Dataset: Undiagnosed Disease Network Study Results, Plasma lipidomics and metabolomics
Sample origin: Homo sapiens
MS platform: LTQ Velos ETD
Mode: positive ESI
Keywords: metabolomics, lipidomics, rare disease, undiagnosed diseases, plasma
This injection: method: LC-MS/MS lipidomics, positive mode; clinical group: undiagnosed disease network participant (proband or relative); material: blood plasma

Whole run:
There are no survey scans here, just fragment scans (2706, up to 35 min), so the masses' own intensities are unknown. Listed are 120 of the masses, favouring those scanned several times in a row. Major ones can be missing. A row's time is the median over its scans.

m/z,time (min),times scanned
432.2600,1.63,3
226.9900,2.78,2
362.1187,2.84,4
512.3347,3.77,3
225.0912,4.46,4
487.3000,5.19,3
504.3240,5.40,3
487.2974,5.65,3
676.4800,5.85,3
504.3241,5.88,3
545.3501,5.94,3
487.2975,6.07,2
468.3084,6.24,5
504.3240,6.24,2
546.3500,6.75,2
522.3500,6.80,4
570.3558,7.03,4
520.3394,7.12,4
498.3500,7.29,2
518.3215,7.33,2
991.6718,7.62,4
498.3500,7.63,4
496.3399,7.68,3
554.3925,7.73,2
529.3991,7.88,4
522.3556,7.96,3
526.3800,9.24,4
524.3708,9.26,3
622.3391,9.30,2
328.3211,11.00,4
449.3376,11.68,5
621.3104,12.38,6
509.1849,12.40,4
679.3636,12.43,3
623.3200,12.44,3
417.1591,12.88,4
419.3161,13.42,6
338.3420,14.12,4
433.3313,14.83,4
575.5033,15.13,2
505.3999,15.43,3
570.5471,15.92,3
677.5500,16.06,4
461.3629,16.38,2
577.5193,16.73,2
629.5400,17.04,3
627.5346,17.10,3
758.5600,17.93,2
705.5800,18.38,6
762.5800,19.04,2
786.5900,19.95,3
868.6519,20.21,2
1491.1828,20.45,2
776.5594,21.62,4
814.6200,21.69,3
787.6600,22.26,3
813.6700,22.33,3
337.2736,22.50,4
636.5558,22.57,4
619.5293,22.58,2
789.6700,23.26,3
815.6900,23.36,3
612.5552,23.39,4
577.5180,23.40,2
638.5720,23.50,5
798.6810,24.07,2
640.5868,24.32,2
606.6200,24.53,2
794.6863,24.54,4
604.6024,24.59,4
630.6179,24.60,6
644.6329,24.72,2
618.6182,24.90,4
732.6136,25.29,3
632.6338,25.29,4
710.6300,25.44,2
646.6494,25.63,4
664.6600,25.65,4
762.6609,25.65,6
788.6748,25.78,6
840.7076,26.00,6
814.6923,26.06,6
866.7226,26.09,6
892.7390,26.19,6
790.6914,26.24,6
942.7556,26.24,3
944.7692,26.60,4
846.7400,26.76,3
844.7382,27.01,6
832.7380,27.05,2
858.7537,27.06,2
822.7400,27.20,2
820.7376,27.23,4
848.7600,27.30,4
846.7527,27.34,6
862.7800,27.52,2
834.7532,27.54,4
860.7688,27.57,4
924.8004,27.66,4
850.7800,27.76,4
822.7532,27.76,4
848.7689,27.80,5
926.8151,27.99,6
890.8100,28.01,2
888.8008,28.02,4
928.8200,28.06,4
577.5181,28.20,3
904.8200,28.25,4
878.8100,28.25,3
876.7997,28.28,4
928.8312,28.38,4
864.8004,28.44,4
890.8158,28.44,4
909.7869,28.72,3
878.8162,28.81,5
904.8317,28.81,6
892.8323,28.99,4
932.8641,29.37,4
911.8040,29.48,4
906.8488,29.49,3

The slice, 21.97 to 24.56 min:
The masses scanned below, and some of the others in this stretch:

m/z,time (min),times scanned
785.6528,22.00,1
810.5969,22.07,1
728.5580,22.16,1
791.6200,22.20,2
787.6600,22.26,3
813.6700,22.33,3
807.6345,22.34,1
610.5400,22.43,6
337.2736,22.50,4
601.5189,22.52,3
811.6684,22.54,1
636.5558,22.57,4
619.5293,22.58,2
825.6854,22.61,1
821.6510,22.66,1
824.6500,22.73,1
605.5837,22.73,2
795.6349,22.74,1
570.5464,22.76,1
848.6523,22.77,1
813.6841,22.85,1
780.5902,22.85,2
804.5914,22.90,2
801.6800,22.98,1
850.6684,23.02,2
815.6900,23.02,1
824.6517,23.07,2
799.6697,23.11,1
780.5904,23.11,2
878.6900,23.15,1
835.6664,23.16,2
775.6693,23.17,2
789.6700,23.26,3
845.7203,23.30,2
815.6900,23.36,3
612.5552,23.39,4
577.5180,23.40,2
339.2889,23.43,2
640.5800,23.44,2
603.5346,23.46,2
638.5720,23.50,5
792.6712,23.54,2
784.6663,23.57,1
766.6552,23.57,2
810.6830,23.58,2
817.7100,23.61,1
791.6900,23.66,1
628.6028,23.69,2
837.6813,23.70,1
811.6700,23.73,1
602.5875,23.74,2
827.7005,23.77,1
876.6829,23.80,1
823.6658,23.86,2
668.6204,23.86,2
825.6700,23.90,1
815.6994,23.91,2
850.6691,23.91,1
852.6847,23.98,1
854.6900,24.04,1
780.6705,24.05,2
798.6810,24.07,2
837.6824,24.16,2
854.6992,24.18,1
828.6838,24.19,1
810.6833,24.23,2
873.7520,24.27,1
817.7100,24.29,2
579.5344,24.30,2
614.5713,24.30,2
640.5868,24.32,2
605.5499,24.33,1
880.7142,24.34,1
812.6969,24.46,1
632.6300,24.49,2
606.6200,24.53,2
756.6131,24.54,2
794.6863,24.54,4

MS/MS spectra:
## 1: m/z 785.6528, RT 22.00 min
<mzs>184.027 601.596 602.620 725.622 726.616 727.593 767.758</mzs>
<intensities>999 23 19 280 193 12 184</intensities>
Composition C45H90N2O6P+; not identified further. A better scan would help confirm this.

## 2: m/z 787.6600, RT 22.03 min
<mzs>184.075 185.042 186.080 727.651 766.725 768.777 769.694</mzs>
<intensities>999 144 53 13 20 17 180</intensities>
Tentative composition C45H90N2O6P+. What was isolated is the M+2 isotope of that ion.

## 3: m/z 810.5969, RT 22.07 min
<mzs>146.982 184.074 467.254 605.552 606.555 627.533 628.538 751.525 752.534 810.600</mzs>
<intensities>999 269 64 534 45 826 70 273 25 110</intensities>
Composition C44H86NNaO8P+; not identified further. A better scan would help confirm this.
Fragment ions:
146.982 = C2H5NaO4P+
467.254 = C23H41NaO6P+
605.552 = C39H73O4+
751.525 = C41H77NaO8P+
810.600 = C44H86NNaO8P+ (precursor)

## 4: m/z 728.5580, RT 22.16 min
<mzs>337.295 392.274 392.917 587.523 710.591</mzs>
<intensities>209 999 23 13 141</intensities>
Composition C41H79NO7P+; not identified further. A better scan would help confirm this.

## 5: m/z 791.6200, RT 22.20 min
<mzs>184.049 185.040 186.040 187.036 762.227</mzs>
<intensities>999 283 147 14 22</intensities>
Tentative composition C47H84NO8+. What was isolated is the M+1 isotope of that ion.

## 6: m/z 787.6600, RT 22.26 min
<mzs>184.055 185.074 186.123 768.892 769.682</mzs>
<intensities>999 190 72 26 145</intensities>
Tentative composition C45H90N2O6P+. What was isolated is the M+2 isotope of that ion.

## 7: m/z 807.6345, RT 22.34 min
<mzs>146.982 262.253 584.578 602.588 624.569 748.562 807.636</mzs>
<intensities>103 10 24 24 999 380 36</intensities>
A weak lead: SM 40:2;O2, C45H89N2O6P, [M+Na]+.
Fragment ions:
146.982 = C2H5NaO4P+
748.562 = C42H80NNaO6P+
807.636 = C45H89N2NaO6P+ (precursor)

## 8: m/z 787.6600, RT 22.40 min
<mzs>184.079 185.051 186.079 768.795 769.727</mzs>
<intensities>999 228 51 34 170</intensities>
Tentative composition C45H90N2O6P+. What was isolated is the M+2 isotope of that ion.

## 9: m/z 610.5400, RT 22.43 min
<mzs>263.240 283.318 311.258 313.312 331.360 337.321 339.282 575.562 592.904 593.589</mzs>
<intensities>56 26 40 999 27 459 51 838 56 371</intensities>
Composition C37H72NO5+; not identified further. A better scan would help confirm this.

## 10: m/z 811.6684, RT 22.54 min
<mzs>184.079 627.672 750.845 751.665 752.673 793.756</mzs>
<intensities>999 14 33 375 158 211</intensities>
Tentative composition C47H92N2O6P+. A better scan would help confirm this. Some main peaks are unassigned, so the spectrum may be mixed.

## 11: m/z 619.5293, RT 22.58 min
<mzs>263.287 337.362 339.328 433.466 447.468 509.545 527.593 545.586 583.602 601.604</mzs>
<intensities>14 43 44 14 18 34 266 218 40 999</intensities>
Reads as inorganic or metal-containing ion.

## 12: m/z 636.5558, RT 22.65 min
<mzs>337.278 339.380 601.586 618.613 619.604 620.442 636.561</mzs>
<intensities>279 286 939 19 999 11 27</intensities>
Composition C39H74NO5+; not identified further. A better scan would help confirm this. Some main peaks are unassigned, so the spectrum may be mixed.

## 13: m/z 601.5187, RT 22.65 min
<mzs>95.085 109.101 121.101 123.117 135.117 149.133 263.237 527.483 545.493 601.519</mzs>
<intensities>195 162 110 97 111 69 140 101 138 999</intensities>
Tentative composition C39H69O4+.
Fragment ions:
95.085 = C7H11+
109.101 = C8H13+
121.101 = C9H13+
123.117 = C9H15+
135.117 = C10H15+
149.133 = C11H17+
263.237 = C18H31O+
527.483 = C36H63O2+
545.493 = C36H65O3+
601.519 = C39H69O4+ (precursor)

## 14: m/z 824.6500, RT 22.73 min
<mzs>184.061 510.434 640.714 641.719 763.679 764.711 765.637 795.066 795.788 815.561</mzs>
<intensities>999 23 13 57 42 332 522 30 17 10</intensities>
Ion C48H91NO7P+, likely [M+H]+ of C48H90NO7P; structure open. A better scan would help confirm this.
Fragment ions:
184.061 = C8H10NO4+
765.637 = C46H88NO5P+•

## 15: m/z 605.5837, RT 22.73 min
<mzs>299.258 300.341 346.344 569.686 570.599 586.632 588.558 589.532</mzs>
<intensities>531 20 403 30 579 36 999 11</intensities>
Reads as inorganic or metal-containing ion.

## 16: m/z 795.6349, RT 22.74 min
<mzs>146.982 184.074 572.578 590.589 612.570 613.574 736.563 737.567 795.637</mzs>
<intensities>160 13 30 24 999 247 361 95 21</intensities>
Ion C44H89N2NaO6P+, likely [M+Na]+ of C44H89N2O6P; structure open. Likely class: Sphingolipids.
Fragment ions:
146.982 = C2H5NaO4P+
736.563 = C41H80NNaO6P+
795.637 = C44H89N2NaO6P+ (precursor)

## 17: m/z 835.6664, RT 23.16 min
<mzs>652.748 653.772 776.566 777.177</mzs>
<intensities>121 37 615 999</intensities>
Composition C47H93N2NaO6P+; not identified further. A better scan would help confirm this. Some main peaks are unassigned, so the spectrum may be mixed.

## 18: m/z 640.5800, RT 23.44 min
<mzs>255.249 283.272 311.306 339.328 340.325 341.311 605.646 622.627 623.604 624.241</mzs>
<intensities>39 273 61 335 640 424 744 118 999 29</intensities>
Tentative composition C39H76NO5+. What was isolated is the M+2 isotope of that ion.

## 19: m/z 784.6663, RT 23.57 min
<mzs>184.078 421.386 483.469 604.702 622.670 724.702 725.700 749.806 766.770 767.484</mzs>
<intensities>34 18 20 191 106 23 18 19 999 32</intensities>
Tentative composition C46H90NO8+. A better scan would help confirm this. Some main peaks are unassigned, so the spectrum may be mixed.

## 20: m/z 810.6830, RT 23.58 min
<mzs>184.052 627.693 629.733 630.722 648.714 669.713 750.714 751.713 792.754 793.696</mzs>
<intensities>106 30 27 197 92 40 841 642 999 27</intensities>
Tentative composition C48H92NO8+. A better scan would help confirm this. Some main peaks are unassigned, so the spectrum may be mixed.

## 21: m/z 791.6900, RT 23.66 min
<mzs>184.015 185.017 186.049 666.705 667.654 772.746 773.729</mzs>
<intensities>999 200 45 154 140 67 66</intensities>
A weak lead: SM 40:0;O2, C45H93N2O6P, [M+H]+. What was isolated is the M+2 isotope of that ion.

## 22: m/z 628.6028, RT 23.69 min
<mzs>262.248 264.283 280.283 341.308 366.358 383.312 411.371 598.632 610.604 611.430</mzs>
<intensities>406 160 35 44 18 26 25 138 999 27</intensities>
Composition C42H78NO2+; not identified further. A better scan would help confirm this. Some main peaks are unassigned, so the spectrum may be mixed.

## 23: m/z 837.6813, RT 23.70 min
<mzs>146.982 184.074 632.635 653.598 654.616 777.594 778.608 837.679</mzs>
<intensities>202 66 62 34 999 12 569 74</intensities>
Probably SM 42:1;O2, C47H95N2O6P, as [M+Na]+.
Fragment ions:
146.982 = C2H5NaO4P+
632.635 = C42H82NO2+
778.608 = C44H86NNaO6P+
837.679 = C47H95N2NaO6P+ (precursor)

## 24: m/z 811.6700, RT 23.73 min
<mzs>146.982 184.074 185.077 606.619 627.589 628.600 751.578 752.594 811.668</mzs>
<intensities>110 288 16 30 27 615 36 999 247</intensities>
Probably SM 40:0;O2, C45H93N2O6P, as [M+Na]+.
Fragment ions:
146.982 = C2H5NaO4P+
752.594 = C42H84NNaO6P+
811.668 = C45H93N2NaO6P+ (precursor)

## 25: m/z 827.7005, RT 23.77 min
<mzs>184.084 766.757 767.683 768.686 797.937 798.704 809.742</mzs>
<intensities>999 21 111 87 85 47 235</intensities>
A weak lead: SM 43:2;O2, C48H95N2O6P, [M+H]+. A better scan would help confirm this.
Fragment ions:
184.084 = C8H12N2O3+•

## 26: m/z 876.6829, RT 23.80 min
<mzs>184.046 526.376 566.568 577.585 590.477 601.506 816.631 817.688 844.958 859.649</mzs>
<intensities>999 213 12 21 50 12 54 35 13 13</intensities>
Tentative composition C52H95NO7P+. A better scan would help confirm this.

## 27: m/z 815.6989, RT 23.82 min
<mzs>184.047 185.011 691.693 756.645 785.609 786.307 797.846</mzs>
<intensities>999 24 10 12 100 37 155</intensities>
Tentative composition C47H96N2O6P+.

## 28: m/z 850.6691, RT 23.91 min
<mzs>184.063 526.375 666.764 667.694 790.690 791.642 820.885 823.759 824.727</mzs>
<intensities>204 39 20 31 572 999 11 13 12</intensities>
Tentative composition C50H93NO7P+. A better scan would help confirm this. Some main peaks are unassigned, so the spectrum may be mixed.

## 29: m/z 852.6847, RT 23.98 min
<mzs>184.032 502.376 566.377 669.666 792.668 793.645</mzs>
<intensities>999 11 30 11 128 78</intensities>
Tentative composition C50H95NO7P+. A better scan would help confirm this.

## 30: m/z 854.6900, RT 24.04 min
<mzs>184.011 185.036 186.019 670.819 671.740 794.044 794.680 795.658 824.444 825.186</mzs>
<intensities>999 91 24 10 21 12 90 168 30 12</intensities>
Tentative composition C50H95NO7P+. What was isolated is the M+2 isotope of that ion.

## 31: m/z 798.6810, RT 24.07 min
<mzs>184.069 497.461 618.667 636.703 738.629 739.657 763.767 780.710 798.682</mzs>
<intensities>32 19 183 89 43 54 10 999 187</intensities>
Composition C47H92NO8+; not identified further. A better scan would help confirm this. Some main peaks are unassigned, so the spectrum may be mixed.

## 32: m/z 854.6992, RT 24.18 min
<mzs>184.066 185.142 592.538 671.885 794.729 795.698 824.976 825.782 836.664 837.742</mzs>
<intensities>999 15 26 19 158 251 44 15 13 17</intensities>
Tentative composition C50H97NO7P+. A better scan would help confirm this.
Fragment ions:
795.698 = C49H96O5P+

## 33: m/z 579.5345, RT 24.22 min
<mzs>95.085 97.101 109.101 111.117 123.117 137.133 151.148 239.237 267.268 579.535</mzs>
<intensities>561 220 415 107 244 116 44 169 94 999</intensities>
Tentative composition C37H71O4+.
Fragment ions:
95.085 = C7H11+
97.101 = C7H13+
109.101 = C8H13+
111.117 = C8H15+
123.117 = C9H15+
137.133 = C10H17+
151.148 = C11H19+
239.237 = C16H31O+
267.268 = C18H35O+
579.535 = C37H71O4+ (precursor)

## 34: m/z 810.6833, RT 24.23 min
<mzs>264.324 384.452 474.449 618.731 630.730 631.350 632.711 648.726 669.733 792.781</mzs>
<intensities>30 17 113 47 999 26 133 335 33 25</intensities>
Composition C48H92NO8+; not identified further. A better scan would help confirm this. Some main peaks are unassigned, so the spectrum may be mixed.

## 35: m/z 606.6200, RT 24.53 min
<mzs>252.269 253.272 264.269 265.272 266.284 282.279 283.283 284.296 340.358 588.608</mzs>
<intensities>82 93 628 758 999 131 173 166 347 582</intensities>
Ion C40H80NO2+, likely [M+H]+ of C40H79NO2; structure open.
Fragment ions:
252.269 = C17H34N+
264.269 = C18H34N+
266.284 = C18H36N+
282.279 = C18H36NO+
284.296 = C18H38NO+
340.358 = C22H46NO+
588.608 = C40H78NO+
Ranked candidates for C40H79NO2 [M+H]+:
N-[(E,2S,3R)-3-hydroxyoctadec-4-en-2-yl]docosanamide, CCCCCCCCCCCCCC=CC(O)C(C)NC(=O)CCCCCCCCCCCCCCCCCCCCC (0.41)
something else (0.59)

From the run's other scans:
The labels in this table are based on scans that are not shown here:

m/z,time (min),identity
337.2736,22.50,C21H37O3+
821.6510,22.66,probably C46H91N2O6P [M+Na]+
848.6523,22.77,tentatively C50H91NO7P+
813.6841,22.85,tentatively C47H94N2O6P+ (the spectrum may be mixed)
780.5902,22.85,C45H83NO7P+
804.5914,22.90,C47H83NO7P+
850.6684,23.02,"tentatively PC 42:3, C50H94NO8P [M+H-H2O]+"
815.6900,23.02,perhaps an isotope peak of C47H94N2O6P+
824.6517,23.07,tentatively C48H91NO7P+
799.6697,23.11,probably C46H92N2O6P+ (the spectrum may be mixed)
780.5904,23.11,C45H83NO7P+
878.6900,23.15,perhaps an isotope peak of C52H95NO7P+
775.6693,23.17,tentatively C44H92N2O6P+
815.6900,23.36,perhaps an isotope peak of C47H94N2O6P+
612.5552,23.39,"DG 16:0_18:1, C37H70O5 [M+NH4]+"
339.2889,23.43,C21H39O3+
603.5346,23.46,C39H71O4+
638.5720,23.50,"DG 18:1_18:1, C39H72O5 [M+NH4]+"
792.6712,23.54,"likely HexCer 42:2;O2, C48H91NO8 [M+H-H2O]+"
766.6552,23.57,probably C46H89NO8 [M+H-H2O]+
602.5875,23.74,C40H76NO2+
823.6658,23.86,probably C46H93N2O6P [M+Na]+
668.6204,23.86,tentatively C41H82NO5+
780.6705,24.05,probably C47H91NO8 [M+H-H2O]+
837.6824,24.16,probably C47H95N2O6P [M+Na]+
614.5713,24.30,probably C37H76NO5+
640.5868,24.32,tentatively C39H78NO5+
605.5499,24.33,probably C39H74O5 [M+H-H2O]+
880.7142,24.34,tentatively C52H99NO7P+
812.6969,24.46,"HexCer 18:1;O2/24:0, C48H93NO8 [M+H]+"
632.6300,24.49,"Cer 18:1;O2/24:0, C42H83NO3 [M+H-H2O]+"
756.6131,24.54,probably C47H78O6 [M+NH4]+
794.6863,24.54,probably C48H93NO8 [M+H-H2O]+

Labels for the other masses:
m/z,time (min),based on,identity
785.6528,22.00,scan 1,probably C45H90N2O6P+
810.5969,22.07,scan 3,probably C44H86NNaO8P+
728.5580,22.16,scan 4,probably C41H79NO7P+
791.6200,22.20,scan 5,perhaps an isotope peak of C47H84NO8+
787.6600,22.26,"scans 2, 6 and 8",perhaps an isotope peak of C45H90N2O6P+
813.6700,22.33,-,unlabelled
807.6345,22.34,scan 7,"tentatively SM 40:2;O2, C45H89N2O6P [M+Na]+"
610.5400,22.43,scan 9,probably C37H72NO5+
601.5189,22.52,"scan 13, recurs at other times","tentatively C39H69O4+ (perhaps background, or a peak's tail)"
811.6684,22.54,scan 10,tentatively C47H92N2O6P+ (the spectrum may be mixed)
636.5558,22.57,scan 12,probably C39H74NO5+ (the spectrum may be mixed)
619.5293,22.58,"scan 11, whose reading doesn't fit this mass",unlabelled
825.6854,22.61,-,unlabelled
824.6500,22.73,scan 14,probably C48H90NO7P [M+H]+
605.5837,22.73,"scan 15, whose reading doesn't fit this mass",unlabelled
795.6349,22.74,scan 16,probably C44H89N2O6P [M+Na]+
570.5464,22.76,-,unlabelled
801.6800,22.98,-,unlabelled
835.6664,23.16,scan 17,probably C47H93N2NaO6P+ (the spectrum may be mixed)
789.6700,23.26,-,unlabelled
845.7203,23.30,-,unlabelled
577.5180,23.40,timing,probably [M+H-H2O]+ of the molecule that gives 612.5552 (DG 16:0_18:1)
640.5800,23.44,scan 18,perhaps an isotope peak of C39H76NO5+
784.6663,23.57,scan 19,tentatively C46H90NO8+ (the spectrum may be mixed)
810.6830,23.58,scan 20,tentatively C48H92NO8+ (the spectrum may be mixed)
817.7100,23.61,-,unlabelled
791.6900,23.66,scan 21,perhaps an isotope peak of C45H94N2O6P+
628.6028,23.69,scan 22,probably C42H78NO2+ (the spectrum may be mixed)
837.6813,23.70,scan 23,"likely SM 42:1;O2, C47H95N2O6P [M+Na]+"
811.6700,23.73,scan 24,"likely SM 40:0;O2, C45H93N2O6P [M+Na]+"
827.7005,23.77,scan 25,"tentatively SM 43:2;O2, C48H95N2O6P [M+H]+"
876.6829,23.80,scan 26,tentatively C52H95NO7P+
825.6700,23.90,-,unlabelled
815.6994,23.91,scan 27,tentatively C47H96N2O6P+
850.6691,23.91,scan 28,tentatively C50H93NO7P+ (the spectrum may be mixed)
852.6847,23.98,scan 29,tentatively C50H95NO7P+
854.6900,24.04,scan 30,perhaps an isotope peak of C50H95NO7P+
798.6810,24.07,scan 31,probably C47H92NO8+ (the spectrum may be mixed)
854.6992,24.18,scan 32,tentatively C50H97NO7P+
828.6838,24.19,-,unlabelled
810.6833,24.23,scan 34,probably C48H92NO8+ (the spectrum may be mixed)
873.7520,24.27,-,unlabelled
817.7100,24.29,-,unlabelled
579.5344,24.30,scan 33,tentatively C37H71O4+
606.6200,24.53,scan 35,probably C40H79NO2 [M+H]+

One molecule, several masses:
- At 23.39 min, 2 masses probably come from one molecule, DG 16:0_18:1 (C37H70O5): 612.5552 [M+NH4]+ and 577.5180 [M+H-H2O]+.